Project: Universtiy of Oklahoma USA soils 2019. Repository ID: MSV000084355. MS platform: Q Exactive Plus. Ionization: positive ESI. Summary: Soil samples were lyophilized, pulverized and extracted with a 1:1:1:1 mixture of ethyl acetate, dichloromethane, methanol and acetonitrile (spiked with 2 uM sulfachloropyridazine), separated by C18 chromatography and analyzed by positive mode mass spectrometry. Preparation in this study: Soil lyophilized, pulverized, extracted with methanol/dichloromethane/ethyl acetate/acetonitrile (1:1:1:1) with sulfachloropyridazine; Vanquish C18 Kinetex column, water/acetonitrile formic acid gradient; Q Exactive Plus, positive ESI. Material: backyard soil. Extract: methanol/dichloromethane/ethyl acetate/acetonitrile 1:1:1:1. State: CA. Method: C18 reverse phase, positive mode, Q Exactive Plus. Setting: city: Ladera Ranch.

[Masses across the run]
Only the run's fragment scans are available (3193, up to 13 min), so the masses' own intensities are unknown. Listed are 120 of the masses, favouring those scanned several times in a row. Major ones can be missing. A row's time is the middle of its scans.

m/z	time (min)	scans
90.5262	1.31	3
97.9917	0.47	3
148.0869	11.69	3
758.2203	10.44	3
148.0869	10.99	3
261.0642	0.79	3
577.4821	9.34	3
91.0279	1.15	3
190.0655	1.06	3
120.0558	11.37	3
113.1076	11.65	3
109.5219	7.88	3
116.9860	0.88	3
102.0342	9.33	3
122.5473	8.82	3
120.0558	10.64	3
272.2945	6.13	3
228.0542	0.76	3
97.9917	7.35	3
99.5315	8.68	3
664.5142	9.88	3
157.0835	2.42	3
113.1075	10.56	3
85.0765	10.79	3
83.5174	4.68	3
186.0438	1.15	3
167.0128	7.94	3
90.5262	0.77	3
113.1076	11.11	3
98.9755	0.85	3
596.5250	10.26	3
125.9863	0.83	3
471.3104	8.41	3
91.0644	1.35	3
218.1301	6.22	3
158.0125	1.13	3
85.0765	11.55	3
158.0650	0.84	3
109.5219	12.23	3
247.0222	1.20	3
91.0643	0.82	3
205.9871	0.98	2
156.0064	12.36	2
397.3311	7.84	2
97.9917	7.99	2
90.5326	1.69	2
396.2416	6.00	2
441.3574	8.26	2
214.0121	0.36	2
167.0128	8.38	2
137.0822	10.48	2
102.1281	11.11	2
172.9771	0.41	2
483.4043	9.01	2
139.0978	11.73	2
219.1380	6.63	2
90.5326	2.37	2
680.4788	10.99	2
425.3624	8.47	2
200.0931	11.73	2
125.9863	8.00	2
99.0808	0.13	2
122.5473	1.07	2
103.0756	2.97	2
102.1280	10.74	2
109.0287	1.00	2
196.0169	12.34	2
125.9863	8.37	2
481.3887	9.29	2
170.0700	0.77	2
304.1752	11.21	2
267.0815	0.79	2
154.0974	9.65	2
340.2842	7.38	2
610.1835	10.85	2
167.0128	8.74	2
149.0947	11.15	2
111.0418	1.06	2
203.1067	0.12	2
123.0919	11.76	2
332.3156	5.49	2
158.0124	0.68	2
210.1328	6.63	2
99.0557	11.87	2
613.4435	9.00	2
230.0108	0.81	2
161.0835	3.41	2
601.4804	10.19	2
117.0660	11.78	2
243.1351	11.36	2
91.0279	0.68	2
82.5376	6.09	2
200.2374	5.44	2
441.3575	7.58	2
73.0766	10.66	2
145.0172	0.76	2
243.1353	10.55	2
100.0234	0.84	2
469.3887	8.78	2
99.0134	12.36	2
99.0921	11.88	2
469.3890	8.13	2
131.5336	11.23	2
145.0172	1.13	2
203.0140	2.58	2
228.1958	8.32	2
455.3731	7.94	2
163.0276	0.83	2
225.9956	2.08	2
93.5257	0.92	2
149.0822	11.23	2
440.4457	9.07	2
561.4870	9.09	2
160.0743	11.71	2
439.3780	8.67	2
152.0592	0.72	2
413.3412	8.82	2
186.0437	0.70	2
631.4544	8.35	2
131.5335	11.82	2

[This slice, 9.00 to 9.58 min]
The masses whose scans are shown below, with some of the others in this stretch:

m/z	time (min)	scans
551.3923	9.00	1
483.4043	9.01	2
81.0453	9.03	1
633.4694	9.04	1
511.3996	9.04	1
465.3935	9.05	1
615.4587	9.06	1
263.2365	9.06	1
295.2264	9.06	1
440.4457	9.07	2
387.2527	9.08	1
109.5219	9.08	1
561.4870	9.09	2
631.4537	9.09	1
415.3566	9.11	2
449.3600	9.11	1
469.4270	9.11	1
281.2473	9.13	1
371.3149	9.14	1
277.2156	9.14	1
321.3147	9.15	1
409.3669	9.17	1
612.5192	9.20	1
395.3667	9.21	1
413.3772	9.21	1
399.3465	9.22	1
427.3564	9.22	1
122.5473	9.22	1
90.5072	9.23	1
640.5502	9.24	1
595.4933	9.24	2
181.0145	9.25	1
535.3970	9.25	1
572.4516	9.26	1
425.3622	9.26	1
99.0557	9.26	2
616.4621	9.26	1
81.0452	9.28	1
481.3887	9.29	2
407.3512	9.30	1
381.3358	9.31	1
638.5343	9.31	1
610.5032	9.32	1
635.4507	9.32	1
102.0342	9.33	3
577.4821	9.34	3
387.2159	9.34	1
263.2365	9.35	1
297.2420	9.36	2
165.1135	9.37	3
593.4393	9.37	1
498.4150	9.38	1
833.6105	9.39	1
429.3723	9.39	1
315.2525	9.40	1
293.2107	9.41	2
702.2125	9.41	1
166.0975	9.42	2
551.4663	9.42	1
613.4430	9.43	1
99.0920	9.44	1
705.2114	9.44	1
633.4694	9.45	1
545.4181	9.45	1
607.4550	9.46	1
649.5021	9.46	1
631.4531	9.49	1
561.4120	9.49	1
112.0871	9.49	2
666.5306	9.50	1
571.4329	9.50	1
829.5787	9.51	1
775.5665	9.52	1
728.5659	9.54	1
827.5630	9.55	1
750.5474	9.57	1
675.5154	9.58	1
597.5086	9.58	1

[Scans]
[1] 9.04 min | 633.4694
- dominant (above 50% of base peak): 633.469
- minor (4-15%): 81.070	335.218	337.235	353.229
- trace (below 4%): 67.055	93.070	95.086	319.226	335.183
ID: Best ion formula, uncertain: C36H66NaO7+.
Peak formulas, by exact mass:
  67.055 C5H7+
  81.070 C6H9+
  93.070 C7H9+
  95.086 C7H11+
  319.226 C18H32NaO3+
  335.183 C17H28NaO5+
  337.235 C18H34NaO4+
  633.469 precursor

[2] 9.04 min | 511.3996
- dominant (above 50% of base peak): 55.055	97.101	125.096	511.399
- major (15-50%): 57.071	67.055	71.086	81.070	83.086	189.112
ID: Best ion formula, uncertain: C30H55O6+. Class: Glycerolipids.
Peak formulas, by exact mass:
  55.055 C4H7+
  57.071 C4H9+
  67.055 C5H7+
  71.086 C5H11+
  81.070 C6H9+
  83.086 C6H11+
  97.101 C7H13+
  125.096 C8H13O+
  189.112 C9H17O4+
  511.399 precursor

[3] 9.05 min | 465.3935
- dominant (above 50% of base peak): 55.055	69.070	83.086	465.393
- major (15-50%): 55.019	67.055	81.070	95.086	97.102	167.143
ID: Best ion formula, uncertain: C29H53O4+.
Peak formulas, by exact mass:
  55.019 C3H3O+
  55.055 C4H7+
  67.055 C5H7+
  69.070 C5H9+
  81.070 C6H9+
  83.086 C6H11+
  95.086 C7H11+
  97.102 C7H13+
  167.143 C11H19O+
  465.393 precursor

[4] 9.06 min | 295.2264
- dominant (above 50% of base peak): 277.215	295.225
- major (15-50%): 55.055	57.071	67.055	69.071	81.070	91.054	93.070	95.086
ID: Small ions: 95.086 C7H11+, 93.070 C7H9+, 91.054 C7H7+, 81.070 C6H9+, 69.071 C5H9+, 67.055 C5H7+, 57.071 C4H9+, 55.055 C4H7+. Possible markers: 91.054 (benzyl or tropylium).

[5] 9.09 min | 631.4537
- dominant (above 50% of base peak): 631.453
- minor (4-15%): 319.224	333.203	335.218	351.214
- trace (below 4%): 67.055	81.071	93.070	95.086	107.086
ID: C36H64NaO7+; most likely C36H64O7 as [M+Na]+. No structure assigned. Class: Fatty Acyls.
Peak formulas, by exact mass:
  67.055 C5H7+
  81.071 C6H9+
  93.070 C7H9+
  95.086 C7H11+
  107.086 C8H11+
  333.203 C18H30NaO4+
  351.214 C18H32NaO5+
  631.453 precursor

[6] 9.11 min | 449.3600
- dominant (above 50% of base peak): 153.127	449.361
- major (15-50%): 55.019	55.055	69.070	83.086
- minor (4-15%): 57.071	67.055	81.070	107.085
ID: Best ion formula, uncertain: C26H50NaO4+. Another ion of the same compound would help confirm this.
Peak formulas, by exact mass:
  55.019 C3H3O+
  55.055 C4H7+
  57.071 C4H9+
  67.055 C5H7+
  69.070 C5H9+
  81.070 C6H9+
  83.086 C6H11+
  107.085 C8H11+
  153.127 C10H17O+
  449.361 precursor

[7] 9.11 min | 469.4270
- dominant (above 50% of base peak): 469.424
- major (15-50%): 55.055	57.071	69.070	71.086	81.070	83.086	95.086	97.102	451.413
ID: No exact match. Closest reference: MG 24:1 ([M+H]+ 441.3938), shifted by +28.0313 (+C2H4). (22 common, 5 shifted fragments) Likely C29H56O4, observed as [M+H]+. Suggests C2H4 more (chain two carbons longer, or two methyls). The scaffold is a hypothesis.
Peak formulas, by exact mass:
  55.055 C4H7+
  57.071 C4H9+
  69.070 C5H9+
  71.086 C5H11+
  81.070 C6H9+
  83.086 C6H11+
  95.086 C7H11+
  97.102 C7H13+
  469.424 precursor

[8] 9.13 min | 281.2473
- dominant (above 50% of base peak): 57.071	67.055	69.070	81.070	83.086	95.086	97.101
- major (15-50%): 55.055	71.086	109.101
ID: FA 18:2, C18H32O2, [M+H]+ (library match). Double-bond position and branching are not determined. Compound class: fatty acid.
Peak formulas, by exact mass:
  55.055 C4H7+
  57.071 C4H9+
  67.055 C5H7+
  69.070 C5H9+
  71.086 C5H11+
  81.070 C6H9+
  83.086 C6H11+
  95.086 C7H11+
  97.101 C7H13+
  109.101 C8H13+

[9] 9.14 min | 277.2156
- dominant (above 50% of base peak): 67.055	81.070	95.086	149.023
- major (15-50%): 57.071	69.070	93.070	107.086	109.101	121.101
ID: Ion formula C18H29O2+; adduct and structure open.
Peak formulas, by exact mass:
  57.071 C4H9+
  67.055 C5H7+
  69.070 C5H9+
  81.070 C6H9+
  93.070 C7H9+
  95.086 C7H11+
  107.086 C8H11+
  109.101 C8H13+
  121.101 C9H13+

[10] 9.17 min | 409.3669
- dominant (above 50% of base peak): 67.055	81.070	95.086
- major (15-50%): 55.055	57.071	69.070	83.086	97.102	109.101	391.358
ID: Ion formula C26H49O3+; adduct and structure open.
Peak formulas, by exact mass:
  55.055 C4H7+
  57.071 C4H9+
  67.055 C5H7+
  69.070 C5H9+
  81.070 C6H9+
  83.086 C6H11+
  95.086 C7H11+
  97.102 C7H13+
  109.101 C8H13+
  391.358 C26H47O2+ loss of H2O

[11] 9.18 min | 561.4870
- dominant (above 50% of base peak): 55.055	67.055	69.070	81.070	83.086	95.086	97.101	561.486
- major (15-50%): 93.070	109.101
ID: Best ion formula, uncertain: C36H65O4+. This scan alone may not settle the call.
Peak formulas, by exact mass:
  55.055 C4H7+
  67.055 C5H7+
  69.070 C5H9+
  81.070 C6H9+
  83.086 C6H11+
  93.070 C7H9+
  95.086 C7H11+
  97.101 C7H13+
  109.101 C8H13+
  561.486 precursor

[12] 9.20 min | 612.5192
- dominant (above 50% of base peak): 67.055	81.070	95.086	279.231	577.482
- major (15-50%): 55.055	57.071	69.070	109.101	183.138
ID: Best ion formula, uncertain: C36H70NO6+.
Peak formulas, by exact mass:
  55.055 C4H7+
  57.071 C4H9+
  67.055 C5H7+
  69.070 C5H9+
  81.070 C6H9+
  95.086 C7H11+
  109.101 C8H13+
  183.138 C11H19O2+
  577.482 C36H65O5+ loss of H2O + NH3

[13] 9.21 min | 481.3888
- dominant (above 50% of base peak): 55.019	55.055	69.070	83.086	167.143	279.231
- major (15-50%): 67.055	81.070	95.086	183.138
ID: Best ion formula, uncertain: C29H53O5+.
Peak formulas, by exact mass:
  55.019 C3H3O+
  55.055 C4H7+
  67.055 C5H7+
  69.070 C5H9+
  81.070 C6H9+
  83.086 C6H11+
  95.086 C7H11+
  167.143 C11H19O+
  183.138 C11H19O2+

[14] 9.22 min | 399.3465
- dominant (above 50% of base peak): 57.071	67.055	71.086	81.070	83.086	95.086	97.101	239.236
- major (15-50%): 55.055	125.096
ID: [M+H]+ of C24H46O4; a weak lead is 3-hexadecanoyloxyoctanoic acid, CCCCCCCCCCCCCCCC(=O)OC(CCCCC)CC(=O)O or something close to it. Class: Fatty Acyls.
Chance of each structure for C24H46O4 [M+H]+:
  3-hexadecanoyloxyoctanoic acid, CCCCCCCCCCCCCCCC(=O)OC(CCCCC)CC(=O)O, p=0.27
  Dilauroyl peroxide, CCCCCCCCCCCC(=O)OOC(=O)CCCCCCCCCCC, p=0.16
  [2-hydroxy-2-(hydroxymethyl)pent-4-enyl] octadecanoate, C=CCC(O)(CO)COC(=O)CCCCCCCCCCCCCCCCC, p=0.03
  other, p=0.54
Peak formulas, by exact mass:
  55.055 C4H7+
  57.071 C4H9+
  67.055 C5H7+
  71.086 C5H11+
  81.070 C6H9+
  83.086 C6H11+
  95.086 C7H11+
  97.101 C7H13+
  125.096 C8H13O+

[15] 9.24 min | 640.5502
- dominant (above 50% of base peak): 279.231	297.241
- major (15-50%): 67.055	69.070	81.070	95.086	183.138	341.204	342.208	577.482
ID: Best ion formula, uncertain: C38H74NO6+.
Peak formulas, by exact mass:
  67.055 C5H7+
  69.070 C5H9+
  81.070 C6H9+
  95.086 C7H11+
  183.138 C11H19O2+
  577.482 C36H65O5+

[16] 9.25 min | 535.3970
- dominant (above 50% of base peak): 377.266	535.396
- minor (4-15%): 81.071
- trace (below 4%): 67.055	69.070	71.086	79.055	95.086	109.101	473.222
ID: Best ion formula, uncertain: C30H56NaO6+.
Peak formulas, by exact mass:
  81.071 C6H9+
  377.266 C21H38NaO4+
  535.396 precursor

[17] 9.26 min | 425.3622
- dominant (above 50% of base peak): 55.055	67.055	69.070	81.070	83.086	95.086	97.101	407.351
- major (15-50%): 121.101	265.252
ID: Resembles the [M+H]+ spectrum of MG 18:1 (m/z 357.2999); the precursor differs by +C5H8. 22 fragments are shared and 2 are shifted. Ion C26H49O4+, neutral C26H48O4. The link is tentative.
Peak formulas, by exact mass:
  55.055 C4H7+
  67.055 C5H7+
  69.070 C5H9+
  81.070 C6H9+
  83.086 C6H11+
  95.086 C7H11+
  97.101 C7H13+
  121.101 C9H13+
  265.252 C18H33O+
  407.351 C26H47O3+ loss of H2O

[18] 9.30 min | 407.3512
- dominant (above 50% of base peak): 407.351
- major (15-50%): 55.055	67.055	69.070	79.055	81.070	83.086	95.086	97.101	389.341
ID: Appears at about the same time as scan 17, and the two masses fit one molecule, C26H48O4, as [M+H]+ there and [M+H-H2O]+ here. That would make the ion C26H47O3+.
Peak formulas, by exact mass:
  55.055 C4H7+
  67.055 C5H7+
  69.070 C5H9+
  79.055 C6H7+
  81.070 C6H9+
  83.086 C6H11+
  95.086 C7H11+
  97.101 C7H13+
  389.341 C26H45O2+ loss of H2O
  407.351 precursor

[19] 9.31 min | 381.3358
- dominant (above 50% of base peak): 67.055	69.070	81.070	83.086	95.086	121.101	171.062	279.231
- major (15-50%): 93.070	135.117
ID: Best ion formula, uncertain: C24H45O3+.
Peak formulas, by exact mass:
  67.055 C5H7+
  69.070 C5H9+
  81.070 C6H9+
  83.086 C6H11+
  93.070 C7H9+
  95.086 C7H11+
  121.101 C9H13+
  135.117 C10H15+

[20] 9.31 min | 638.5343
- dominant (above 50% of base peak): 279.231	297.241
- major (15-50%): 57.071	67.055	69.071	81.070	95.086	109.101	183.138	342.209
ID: Best ion formula, uncertain: C38H72NO6+.

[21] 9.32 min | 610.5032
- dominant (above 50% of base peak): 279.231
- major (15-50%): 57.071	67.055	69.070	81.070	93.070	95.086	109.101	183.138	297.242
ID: Best ion formula, uncertain: C36H68NO6+.
Peak formulas, by exact mass:
  57.071 C4H9+
  67.055 C5H7+
  69.070 C5H9+
  81.070 C6H9+
  93.070 C7H9+
  95.086 C7H11+
  109.101 C8H13+
  183.138 C11H19O2+

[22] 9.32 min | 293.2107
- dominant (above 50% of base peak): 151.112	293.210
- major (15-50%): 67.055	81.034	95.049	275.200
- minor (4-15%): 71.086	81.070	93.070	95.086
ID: Ion formula C18H29O3+; adduct and structure open.
Peak formulas, by exact mass:
  67.055 C5H7+
  71.086 C5H11+
  81.034 C5H5O+
  81.070 C6H9+
  93.070 C7H9+
  95.049 C6H7O+
  95.086 C7H11+
  151.112 C10H15O+
  275.200 C18H27O2+ loss of H2O
  293.210 precursor

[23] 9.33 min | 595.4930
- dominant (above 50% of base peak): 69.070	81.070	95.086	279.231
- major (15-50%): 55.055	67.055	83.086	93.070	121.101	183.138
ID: Best ion formula, uncertain: C36H67O6+.
Peak formulas, by exact mass:
  55.055 C4H7+
  67.055 C5H7+
  69.070 C5H9+
  81.070 C6H9+
  83.086 C6H11+
  93.070 C7H9+
  95.086 C7H11+
  121.101 C9H13+
  183.138 C11H19O2+

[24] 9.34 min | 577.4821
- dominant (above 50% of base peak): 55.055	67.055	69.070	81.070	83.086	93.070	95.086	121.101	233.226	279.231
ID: Best ion formula, uncertain: C36H65O5+. The call may need more than this one scan.
Peak formulas, by exact mass:
  55.055 C4H7+
  67.055 C5H7+
  69.070 C5H9+
  81.070 C6H9+
  83.086 C6H11+
  93.070 C7H9+
  95.086 C7H11+
  121.101 C9H13+
  233.226 C17H29+

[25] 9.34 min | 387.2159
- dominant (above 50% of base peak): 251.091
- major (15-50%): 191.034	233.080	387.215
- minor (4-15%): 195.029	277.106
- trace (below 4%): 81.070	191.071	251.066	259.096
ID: C23H31O5+; most likely C23H30O5 as [M+H]+. No structure assigned.
Chance of each structure for C23H30O5 [M+H]+:
  CC(C)CC(=O)c1c(O)c(C=O)c(O)c2c1OC1(C)C(C2)CC2(C(C)C)CC21, p=0.06
  euglobal IIC, CC(C)CC(=O)c1c(O)c(C=O)c2c(c1O)CC1CC(C(C)C)C=CC1(C)O2, p=0.05
  euglobal T1, CC(C)CC(=O)c1c(O)c(C=O)c(O)c2c1OC1(C)C=CC(C(C)C)CC1C2, p=0.04
  Euglobal Ib, CC(C)CC1CC2(CCC3(C(C)C)CC23)Oc2c(C=O)c(O)c(C=O)c(O)c21, p=0.04
  Euglobal G3, CC(C)CC(=O)c1c(O)c(C=O)c2c(c1O)CCC1(CCC3CC1C3(C)C)O2, p=0.03
  other, p=0.78
Peak formulas, by exact mass:
  191.034 C10H7O4+
  195.029 C9H7O5+
  233.080 C13H13O4+
  251.091 C13H15O5+
  387.215 precursor

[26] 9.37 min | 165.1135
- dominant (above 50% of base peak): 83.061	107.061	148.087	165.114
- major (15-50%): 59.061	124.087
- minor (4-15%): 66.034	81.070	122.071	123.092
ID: Ion formula C8H13N4+; adduct and structure open.
Peak formulas, by exact mass:
  59.061 C2H7N2+
  66.034 C4H4N+ loss of C4H9N3
  81.070 C6H9+ loss of C2H4N4
  83.061 C4H7N2+ loss of C4H6N2
  107.061 C6H7N2+ loss of C2H6N2
  122.071 C6H8N3+ loss of C2H5N
  123.092 C7H11N2+ loss of CH2N2
  124.087 C6H10N3+ loss of C2H3N
  148.087 C8H10N3+ loss of NH3
  165.114 precursor

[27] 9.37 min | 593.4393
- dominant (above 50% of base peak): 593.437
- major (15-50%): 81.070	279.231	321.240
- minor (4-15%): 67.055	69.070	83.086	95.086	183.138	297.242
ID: Small ions: 95.086 C7H11+, 83.086 C6H11+, 81.070 C6H9+, 69.070 C5H9+, 67.055 C5H7+.

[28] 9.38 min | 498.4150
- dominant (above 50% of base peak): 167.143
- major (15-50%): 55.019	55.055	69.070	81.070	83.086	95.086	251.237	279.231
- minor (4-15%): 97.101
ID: Best ion formula, uncertain: C29H56NO5+.
Peak formulas, by exact mass:
  55.019 C3H3O+
  55.055 C4H7+
  69.070 C5H9+
  81.070 C6H9+
  83.086 C6H11+
  95.086 C7H11+
  97.101 C7H13+
  167.143 C11H19O+
  251.237 C17H31O+
  279.231 C18H31O2+

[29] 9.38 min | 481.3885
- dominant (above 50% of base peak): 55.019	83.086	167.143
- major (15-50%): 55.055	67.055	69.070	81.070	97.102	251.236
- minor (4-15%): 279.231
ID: Best ion formula, uncertain: C29H53O5+.
Peak formulas, by exact mass:
  55.019 C3H3O+
  55.055 C4H7+
  67.055 C5H7+
  69.070 C5H9+
  81.070 C6H9+
  83.086 C6H11+
  97.102 C7H13+
  167.143 C11H19O+
  279.231 C18H31O2+

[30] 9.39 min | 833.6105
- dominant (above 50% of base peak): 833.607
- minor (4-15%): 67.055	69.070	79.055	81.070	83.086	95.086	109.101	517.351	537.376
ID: Small ions: 109.101 C8H13+, 95.086 C7H11+, 83.086 C6H11+, 81.070 C6H9+, 79.055 C6H7+, 69.070 C5H9+, 67.055 C5H7+.

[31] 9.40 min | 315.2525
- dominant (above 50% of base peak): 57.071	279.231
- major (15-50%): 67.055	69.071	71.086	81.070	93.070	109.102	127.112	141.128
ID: A weak lead: FA 18:1;O2, C18H34O4, [M+H]+.
Peak formulas, by exact mass:
  57.071 C4H9+
  67.055 C5H7+
  69.071 C5H9+
  71.086 C5H11+
  81.070 C6H9+
  93.070 C7H9+
  109.102 C8H13+
  127.112 C8H15O+
  141.128 C9H17O+

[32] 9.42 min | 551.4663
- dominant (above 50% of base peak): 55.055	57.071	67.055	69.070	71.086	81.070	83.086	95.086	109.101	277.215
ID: Best ion formula, uncertain: C34H63O5+.
Peak formulas, by exact mass:
  55.055 C4H7+
  57.071 C4H9+
  67.055 C5H7+
  69.070 C5H9+
  71.086 C5H11+
  81.070 C6H9+
  83.086 C6H11+
  95.086 C7H11+
  109.101 C8H13+

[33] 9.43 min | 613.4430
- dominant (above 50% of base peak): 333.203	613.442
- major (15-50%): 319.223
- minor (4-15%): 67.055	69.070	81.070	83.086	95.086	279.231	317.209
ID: Formula candidates: C33H61N2O8+, score 0.09. Small ions: 95.086 C7H11+, 83.086 C6H11+, 81.070 C6H9+, 69.070 C5H9+, 67.055 C5H7+.

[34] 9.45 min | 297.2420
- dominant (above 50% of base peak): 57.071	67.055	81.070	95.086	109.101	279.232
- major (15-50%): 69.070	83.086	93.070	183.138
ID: Ion formula C18H33O3+; adduct and structure open.
Peak formulas, by exact mass:
  57.071 C4H9+
  67.055 C5H7+
  69.070 C5H9+
  81.070 C6H9+
  83.086 C6H11+
  93.070 C7H9+
  95.086 C7H11+
  109.101 C8H13+
  183.138 C11H19O2+
  279.232 C18H31O2+ loss of H2O

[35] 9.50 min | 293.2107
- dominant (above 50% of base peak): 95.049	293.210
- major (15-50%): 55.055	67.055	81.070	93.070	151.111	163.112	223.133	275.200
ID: Ion formula C18H29O3+; adduct and structure open.
Peak formulas, by exact mass:
  55.055 C4H7+
  67.055 C5H7+
  81.070 C6H9+
  93.070 C7H9+
  95.049 C6H7O+
  151.111 C10H15O+
  163.112 C11H15O+
  223.133 C13H19O3+ loss of C5H10
  293.210 precursor

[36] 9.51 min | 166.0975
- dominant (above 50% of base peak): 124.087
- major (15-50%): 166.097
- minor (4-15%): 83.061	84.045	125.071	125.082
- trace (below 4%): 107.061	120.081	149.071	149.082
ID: C8H12N3O+; most likely C8H11N3O as [M+H]+. No structure assigned.
Chance of each structure for C8H11N3O [M+H]+:
  N-(2,5-dimethylpyrimidin-4-yl)acetamide, CC(=O)Nc1nc(C)ncc1C (in silico), p=0.09
  CC(=O)Nc1cnc(C)nc1C (in silico), p=0.04
  CC(=O)Nc1nc(C)cnc1C (in silico), p=0.04
  other, p=0.83
Peak formulas, by exact mass:
  83.061 C4H7N2+ loss of C4H5NO
  84.045 C4H6NO+ loss of C4H6N2
  124.087 C6H10N3+ loss of C2H2O
  125.071 C6H9N2O+ loss of C2H3N
  166.097 precursor

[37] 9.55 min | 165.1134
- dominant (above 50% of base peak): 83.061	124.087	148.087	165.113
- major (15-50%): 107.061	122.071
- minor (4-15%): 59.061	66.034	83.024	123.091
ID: Ion formula C8H13N4+; adduct and structure open.
Peak formulas, by exact mass:
  59.061 C2H7N2+
  66.034 C4H4N+ loss of C4H9N3
  83.061 C4H7N2+ loss of C4H6N2
  107.061 C6H7N2+ loss of C2H6N2
  122.071 C6H8N3+ loss of C2H5N
  123.091 C7H11N2+ loss of CH2N2
  124.087 C6H10N3+ loss of C2H3N
  148.087 C8H10N3+ loss of NH3
  165.113 precursor

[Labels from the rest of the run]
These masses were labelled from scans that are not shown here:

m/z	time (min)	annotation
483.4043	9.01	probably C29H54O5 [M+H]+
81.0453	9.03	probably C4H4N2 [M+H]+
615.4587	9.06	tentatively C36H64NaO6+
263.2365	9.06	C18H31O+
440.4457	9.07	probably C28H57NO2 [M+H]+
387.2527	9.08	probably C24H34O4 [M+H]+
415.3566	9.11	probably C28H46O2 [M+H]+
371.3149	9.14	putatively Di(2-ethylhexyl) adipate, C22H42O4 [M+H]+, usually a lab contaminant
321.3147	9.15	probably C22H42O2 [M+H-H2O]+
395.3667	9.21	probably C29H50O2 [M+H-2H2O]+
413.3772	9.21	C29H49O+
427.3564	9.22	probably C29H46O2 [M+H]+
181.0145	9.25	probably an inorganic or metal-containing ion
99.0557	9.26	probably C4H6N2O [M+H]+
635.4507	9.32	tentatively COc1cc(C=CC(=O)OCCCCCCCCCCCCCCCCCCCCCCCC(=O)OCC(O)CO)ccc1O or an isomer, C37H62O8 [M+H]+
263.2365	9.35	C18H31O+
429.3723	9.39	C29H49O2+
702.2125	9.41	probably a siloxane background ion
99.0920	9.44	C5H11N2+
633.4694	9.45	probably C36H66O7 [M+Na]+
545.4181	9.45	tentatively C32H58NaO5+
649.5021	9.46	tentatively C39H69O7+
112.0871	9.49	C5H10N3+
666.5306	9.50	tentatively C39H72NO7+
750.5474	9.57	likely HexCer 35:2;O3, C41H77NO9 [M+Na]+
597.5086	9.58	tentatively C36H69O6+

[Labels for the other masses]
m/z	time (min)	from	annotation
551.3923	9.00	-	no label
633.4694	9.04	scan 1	tentatively C36H66NaO7+
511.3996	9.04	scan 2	tentatively C30H55O6+
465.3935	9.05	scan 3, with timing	probably [M+H-H2O]+ of the molecule that gives 483.4043 (C29H54O5)
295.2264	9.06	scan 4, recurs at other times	no label (perhaps background, or a peak's tail)
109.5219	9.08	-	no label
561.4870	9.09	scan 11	tentatively C36H65O4+
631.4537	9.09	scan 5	probably C36H64O7 [M+Na]+
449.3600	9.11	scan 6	tentatively C26H50NaO4+
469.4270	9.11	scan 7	probably C29H56O4 [M+H]+
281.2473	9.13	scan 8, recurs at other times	putatively FA 18:2, C18H32O2 [M+H]+ (perhaps background, or a peak's tail)
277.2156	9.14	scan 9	C18H29O2+
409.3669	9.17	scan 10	C26H49O3+
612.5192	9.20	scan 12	tentatively C36H70NO6+
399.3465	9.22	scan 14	tentatively 3-hexadecanoyloxyoctanoic acid or an isomer, C24H46O4 [M+H]+
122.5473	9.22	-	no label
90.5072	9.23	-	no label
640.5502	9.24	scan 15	tentatively C38H74NO6+
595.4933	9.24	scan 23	tentatively C36H67O6+
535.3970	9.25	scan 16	tentatively C30H56NaO6+
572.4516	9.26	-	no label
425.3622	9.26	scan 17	probably C26H48O4 [M+H]+
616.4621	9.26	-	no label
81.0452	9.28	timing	probably [M+H-H2O]+ of the molecule that gives 99.0557 (C4H6N2O)
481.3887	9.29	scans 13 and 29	tentatively C29H53O5+
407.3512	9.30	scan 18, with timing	probably [M+H-H2O]+ of the molecule that gives 425.3622 (C26H48O4)
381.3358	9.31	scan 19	tentatively C24H45O3+
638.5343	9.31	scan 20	tentatively C38H72NO6+
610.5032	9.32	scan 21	tentatively C36H68NO6+
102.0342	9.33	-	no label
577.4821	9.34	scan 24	tentatively C36H65O5+
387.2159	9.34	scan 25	probably C23H30O5 [M+H]+
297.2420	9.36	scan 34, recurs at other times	C18H33O3+ (perhaps background, or a peak's tail)
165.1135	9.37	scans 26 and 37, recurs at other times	C8H13N4+ (perhaps background, or a peak's tail)
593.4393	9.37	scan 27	no label
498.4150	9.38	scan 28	tentatively C29H56NO5+
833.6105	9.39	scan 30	no label
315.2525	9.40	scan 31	tentatively FA 18:1;O2, C18H34O4 [M+H]+
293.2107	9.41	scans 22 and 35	C18H29O3+
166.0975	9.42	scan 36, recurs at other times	probably C8H11N3O [M+H]+ (perhaps background, or a peak's tail)
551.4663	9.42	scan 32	tentatively C34H63O5+
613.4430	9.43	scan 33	no label
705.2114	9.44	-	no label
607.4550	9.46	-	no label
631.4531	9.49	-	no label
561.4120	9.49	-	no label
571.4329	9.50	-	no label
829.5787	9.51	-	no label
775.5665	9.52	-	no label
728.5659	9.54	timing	probably [M+H]+ of the molecule that gives 750.5474 (likely HexCer 35:2;O3)
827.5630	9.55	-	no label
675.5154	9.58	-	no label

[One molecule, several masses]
- At 9.01 min, 2 masses probably come from one molecule, C29H54O5: 483.4043 [M+H]+ and 465.3935 [M+H-H2O]+.
- At 9.26 min, 2 masses probably come from one molecule, C26H48O4: 425.3622 [M+H]+ and 407.3512 [M+H-H2O]+.
- At 9.26 min, 2 masses probably come from one molecule, C4H6N2O: 99.0557 [M+H]+ and 81.0452 [M+H-H2O]+.
- At 9.57 min, 2 masses probably come from one molecule, likely HexCer 35:2;O3 (C41H77NO9): 750.5474 [M+Na]+ and 728.5659 [M+H]+.